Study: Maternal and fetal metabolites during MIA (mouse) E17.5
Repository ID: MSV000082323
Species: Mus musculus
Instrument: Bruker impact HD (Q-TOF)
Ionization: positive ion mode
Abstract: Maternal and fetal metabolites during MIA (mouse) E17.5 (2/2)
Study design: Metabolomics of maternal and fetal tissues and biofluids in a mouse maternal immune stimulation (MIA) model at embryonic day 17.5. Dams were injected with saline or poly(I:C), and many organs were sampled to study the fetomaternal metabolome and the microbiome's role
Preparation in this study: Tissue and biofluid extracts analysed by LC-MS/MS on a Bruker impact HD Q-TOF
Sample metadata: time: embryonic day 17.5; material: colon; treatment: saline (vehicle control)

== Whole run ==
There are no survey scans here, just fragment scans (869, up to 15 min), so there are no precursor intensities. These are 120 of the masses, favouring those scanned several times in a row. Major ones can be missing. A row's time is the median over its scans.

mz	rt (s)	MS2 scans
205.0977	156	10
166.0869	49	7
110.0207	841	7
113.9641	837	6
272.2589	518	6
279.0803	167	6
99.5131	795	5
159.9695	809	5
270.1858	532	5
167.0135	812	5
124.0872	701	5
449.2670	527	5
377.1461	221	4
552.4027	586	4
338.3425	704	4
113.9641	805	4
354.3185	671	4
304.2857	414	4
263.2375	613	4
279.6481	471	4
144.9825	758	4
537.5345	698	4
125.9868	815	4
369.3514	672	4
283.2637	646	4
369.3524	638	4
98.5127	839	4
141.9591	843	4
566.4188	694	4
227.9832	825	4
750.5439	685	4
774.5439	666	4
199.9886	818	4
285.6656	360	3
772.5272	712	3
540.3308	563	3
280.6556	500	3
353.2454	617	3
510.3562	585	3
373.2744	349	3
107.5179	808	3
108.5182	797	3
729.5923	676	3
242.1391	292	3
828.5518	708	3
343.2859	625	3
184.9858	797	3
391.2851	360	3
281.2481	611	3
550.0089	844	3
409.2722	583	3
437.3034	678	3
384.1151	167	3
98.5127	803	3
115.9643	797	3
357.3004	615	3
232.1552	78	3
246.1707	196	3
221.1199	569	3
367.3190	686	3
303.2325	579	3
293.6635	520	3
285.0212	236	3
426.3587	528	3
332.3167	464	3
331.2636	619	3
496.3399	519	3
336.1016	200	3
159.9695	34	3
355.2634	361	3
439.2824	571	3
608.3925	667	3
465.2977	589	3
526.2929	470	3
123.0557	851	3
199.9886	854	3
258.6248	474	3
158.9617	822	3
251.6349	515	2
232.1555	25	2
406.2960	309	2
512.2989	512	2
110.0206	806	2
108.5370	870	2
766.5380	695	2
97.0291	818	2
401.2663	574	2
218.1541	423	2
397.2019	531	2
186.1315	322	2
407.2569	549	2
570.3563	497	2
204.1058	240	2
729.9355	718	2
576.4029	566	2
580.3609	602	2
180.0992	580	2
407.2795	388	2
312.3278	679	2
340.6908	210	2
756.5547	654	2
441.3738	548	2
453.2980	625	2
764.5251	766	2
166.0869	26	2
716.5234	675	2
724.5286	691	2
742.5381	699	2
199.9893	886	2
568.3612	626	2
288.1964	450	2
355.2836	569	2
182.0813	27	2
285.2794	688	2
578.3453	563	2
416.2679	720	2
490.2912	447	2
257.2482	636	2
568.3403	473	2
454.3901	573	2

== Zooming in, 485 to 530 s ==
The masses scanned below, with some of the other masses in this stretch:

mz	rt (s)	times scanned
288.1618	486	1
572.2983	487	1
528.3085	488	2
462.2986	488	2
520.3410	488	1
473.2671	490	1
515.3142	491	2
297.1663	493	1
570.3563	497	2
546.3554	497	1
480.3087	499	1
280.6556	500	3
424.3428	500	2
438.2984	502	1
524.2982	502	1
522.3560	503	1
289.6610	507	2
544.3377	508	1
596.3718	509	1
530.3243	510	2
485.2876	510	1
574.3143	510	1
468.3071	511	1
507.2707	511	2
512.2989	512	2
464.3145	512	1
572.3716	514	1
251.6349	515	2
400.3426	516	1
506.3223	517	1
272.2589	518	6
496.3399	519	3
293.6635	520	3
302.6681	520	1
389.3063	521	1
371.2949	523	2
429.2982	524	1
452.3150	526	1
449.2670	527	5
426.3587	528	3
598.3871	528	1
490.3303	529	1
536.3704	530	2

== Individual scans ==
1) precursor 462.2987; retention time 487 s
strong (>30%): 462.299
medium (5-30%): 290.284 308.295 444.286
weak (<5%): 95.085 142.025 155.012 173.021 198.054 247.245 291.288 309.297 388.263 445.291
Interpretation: Likely the lipid LPE O-18:3 (C23H44NO6P, [M+H]+).
Annotated peaks:
95.085: C7H11+
155.012: C3H8O5P+
173.021: C3H10O6P+
198.054: C5H13NO5P+
290.284: C20H36N+
308.295: C20H38NO+
388.263: C20H39NO4P+ (C3H6O2 lost)
462.299: C23H45NO6P+ precursor

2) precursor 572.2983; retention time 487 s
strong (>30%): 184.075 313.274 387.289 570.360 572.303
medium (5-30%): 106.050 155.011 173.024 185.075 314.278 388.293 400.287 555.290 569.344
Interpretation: Likely the lipid LPS 22:5 (C28H46NO9P, [M+H]+).
Annotated peaks:
106.050: C3H8NO3+
155.011: C3H8O5P+
313.274: C19H37O3+
387.289: C25H39O3+
400.287: C25H38NO3+
572.303: C28H47NO9P+ precursor

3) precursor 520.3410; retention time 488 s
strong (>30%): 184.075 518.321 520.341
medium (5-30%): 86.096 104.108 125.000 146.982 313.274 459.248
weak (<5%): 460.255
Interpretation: Ion C26H51NO7P+, likely [M+H]+ of C26H50NO7P; structure open.
Annotated peaks:
104.108: C5H14NO+
125.000: C2H6O4P+
184.075: C5H15NO4P+
313.274: C19H37O3+
520.341: C26H51NO7P+ precursor

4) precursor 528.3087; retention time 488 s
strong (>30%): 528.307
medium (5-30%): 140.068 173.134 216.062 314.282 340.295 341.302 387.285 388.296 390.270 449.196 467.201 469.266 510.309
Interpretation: Ion formula probably C27H47NO7P+. This scan alone may not settle the call.

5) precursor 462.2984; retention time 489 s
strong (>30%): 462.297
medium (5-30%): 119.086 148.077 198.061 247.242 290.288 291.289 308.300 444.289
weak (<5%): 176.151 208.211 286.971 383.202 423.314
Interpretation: Ion formula probably C23H45NO6P+. This scan alone may not settle the call.

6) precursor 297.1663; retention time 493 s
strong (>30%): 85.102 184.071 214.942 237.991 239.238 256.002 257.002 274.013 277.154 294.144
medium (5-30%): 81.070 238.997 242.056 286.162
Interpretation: Low-mass fragments fit 85.102 C6H13+, 81.070 C6H9+. Formula: undetermined. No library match.

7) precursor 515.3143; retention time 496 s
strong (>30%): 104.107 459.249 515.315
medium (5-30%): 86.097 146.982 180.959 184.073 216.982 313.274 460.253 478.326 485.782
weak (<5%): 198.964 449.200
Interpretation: Low-mass fragments fit 104.107 C5H14NO+, 86.097 C5H12N+. Possible markers: 104.107 (choline). Formula: undetermined. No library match.

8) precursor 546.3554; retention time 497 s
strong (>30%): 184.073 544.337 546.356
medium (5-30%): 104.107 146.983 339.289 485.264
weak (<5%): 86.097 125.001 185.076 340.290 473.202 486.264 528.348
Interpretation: Ion formula probably C26H54NNaO7P+. This scan alone may not settle the call.
Annotated peaks:
86.097: C5H12N+
104.107: C5H14NO+
146.983: C2H5NaO4P+
339.289: C19H40NaO3+
546.356: C26H54NNaO7P+ precursor

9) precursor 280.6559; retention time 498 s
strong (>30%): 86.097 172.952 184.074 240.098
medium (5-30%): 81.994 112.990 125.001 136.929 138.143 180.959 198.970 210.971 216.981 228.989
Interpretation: Likely inorganic or metal-containing ion. This scan alone may not settle the call.

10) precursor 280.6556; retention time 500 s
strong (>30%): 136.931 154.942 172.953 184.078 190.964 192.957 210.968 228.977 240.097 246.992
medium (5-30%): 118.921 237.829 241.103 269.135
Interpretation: Likely inorganic or metal-containing ion.

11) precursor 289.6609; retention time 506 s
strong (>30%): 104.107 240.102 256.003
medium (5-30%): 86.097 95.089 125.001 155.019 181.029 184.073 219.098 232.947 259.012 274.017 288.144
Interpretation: Low-mass fragments fit 86.097 C5H12N+. Formula: undetermined. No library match.

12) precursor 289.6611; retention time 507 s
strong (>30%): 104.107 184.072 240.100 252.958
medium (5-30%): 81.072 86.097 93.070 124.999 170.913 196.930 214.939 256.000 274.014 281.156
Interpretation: Low-mass fragments fit 86.097 C5H12N+. Formula: undetermined. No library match.

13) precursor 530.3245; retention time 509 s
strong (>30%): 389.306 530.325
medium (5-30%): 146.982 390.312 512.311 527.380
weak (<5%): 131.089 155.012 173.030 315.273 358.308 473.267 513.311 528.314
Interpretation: Composition C27H49NO7P+; not identified further.

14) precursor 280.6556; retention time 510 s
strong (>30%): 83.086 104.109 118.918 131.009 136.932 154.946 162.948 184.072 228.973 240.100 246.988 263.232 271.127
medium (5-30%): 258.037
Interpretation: Likely inorganic or metal-containing ion. This scan alone may not settle the call.

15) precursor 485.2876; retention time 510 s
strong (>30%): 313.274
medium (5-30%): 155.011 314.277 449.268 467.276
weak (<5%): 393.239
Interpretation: Lipid LPG 16:0 (C22H45O9P, [M+H]+), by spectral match. Branching and the place of the chain on the backbone are not determined.
Annotated peaks:
155.011: C3H8O5P+
313.274: C19H37O3+
449.268: C22H42O7P+ (2 H2O lost)

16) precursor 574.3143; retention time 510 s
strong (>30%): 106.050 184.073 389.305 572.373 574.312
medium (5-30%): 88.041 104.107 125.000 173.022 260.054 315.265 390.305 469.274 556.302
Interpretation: Low-mass fragments fit 106.050 C3H8NO3+, 104.107 C5H14NO+. Possible markers: 104.107 (choline). Formula: undetermined. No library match.

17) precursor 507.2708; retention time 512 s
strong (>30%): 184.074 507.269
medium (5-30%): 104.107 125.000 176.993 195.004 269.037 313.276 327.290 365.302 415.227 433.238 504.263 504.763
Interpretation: Comes out with scan 15, and the two masses fit one molecule, C22H45O9P, as [M+H]+ there and [M+Na]+ here. Going by this scan only: Low-mass fragments fit 104.107 C5H14NO+. Possible markers: 104.107 (choline). Formula: undetermined. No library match.

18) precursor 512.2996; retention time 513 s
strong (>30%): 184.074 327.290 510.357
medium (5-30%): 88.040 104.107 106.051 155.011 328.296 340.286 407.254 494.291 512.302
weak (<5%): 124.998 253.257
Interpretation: Composition C23H47NO9P+; not identified further.
Annotated peaks:
88.040: C3H6NO2+
104.107: C5H14NO+
106.051: C3H8NO3+
155.011: C3H8O5P+
184.074: C5H15NO4P+
327.290: C20H39O3+
340.286: C20H38NO3+
494.291: C23H45NO8P+ (H2O lost)
512.302: C23H47NO9P+ precursor

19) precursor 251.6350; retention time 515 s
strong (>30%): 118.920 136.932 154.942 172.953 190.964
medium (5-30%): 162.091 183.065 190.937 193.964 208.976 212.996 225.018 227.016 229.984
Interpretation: Likely inorganic or metal-containing ion.

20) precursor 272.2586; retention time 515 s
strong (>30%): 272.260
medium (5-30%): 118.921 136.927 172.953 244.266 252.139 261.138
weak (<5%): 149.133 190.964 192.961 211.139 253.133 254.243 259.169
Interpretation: Ion formula probably C16H34NO2+.

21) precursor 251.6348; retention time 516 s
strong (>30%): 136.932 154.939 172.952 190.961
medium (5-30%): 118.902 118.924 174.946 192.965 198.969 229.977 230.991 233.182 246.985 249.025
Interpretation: Likely inorganic or metal-containing ion.

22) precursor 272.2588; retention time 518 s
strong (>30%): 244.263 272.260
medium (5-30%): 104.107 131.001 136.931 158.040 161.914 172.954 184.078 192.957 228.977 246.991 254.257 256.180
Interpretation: Composition C16H34NO2+; not identified further.

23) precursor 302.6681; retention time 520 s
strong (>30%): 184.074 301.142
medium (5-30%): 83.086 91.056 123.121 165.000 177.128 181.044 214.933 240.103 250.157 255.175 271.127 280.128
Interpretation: Low-mass fragments fit 83.086 C6H11+. Formula: undetermined. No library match.

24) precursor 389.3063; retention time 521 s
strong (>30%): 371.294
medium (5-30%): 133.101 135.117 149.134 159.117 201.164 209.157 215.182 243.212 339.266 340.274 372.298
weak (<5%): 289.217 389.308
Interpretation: Ion formula probably C25H41O3+. This ion alone may not settle the call.

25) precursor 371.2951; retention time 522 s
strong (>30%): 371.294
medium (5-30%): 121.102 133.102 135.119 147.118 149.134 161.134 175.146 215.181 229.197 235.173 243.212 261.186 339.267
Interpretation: Composition C25H39O2+; not identified further.

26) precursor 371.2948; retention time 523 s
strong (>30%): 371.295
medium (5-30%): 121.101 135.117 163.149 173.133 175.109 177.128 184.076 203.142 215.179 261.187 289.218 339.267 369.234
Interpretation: Low-mass fragments fit 173.133 C13H17+, 163.149 C12H19+, 135.117 C10H15+, 121.101 C9H13+. Formula: undetermined. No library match.

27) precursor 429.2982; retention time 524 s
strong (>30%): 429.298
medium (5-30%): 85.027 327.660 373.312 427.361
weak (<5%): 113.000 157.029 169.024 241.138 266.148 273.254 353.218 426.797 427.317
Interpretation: Ion formula probably C25H42NaO4+. This ion alone may not settle the call.

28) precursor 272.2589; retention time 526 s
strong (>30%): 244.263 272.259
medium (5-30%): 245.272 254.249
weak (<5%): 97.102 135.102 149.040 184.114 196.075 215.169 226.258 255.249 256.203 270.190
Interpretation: Composition C16H34NO2+; not identified further.

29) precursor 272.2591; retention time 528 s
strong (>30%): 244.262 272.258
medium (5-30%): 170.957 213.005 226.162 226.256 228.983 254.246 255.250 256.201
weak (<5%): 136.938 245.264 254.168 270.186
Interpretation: Ion formula probably C16H34NO2+.

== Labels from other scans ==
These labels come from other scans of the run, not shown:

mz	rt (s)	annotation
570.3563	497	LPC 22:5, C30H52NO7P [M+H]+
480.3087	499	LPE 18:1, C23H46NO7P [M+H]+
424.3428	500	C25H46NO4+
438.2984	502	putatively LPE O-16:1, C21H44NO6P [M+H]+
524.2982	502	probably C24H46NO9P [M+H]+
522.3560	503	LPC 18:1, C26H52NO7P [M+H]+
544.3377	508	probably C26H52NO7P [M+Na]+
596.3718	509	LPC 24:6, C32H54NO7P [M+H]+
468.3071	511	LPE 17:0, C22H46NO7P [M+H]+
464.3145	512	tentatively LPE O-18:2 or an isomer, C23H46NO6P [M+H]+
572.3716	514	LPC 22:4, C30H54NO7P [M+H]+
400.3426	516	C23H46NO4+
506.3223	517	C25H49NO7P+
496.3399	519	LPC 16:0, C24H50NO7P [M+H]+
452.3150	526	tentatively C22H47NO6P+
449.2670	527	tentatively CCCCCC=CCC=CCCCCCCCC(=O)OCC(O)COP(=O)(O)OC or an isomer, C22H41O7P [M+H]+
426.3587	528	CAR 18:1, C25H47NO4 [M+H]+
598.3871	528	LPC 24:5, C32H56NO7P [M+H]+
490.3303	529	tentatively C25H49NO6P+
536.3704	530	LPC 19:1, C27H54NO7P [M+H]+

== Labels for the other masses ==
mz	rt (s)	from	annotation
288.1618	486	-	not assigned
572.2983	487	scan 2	likely LPS 22:5, C28H46NO9P [M+H]+
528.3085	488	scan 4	tentatively C27H47NO7P+
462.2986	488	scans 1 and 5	likely LPE O-18:3, C23H44NO6P [M+H]+
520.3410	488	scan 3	probably C26H50NO7P [M+H]+
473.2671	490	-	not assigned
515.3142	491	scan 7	not assigned
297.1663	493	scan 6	not assigned
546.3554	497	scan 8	tentatively C26H54NNaO7P+
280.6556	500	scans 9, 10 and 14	probably an inorganic or metal-containing ion
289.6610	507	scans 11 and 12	not assigned
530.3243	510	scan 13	probably C27H49NO7P+
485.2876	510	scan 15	putatively LPG 16:0, C22H45O9P [M+H]+
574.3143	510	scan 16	not assigned
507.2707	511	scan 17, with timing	probably [M+Na]+ of the molecule that gives 485.2876 (putatively LPG 16:0)
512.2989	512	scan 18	C23H47NO9P+
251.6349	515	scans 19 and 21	probably an inorganic or metal-containing ion
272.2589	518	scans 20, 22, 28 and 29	tentatively C16H34NO2+
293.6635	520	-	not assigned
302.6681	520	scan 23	not assigned
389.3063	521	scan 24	tentatively C25H41O3+
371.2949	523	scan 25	probably C25H39O2+
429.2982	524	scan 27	tentatively C25H42NaO4+

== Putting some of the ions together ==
- At 510 s, 2 masses probably come from one molecule, putatively LPG 16:0 (C22H45O9P): 485.2876 [M+H]+ and 507.2707 [M+Na]+.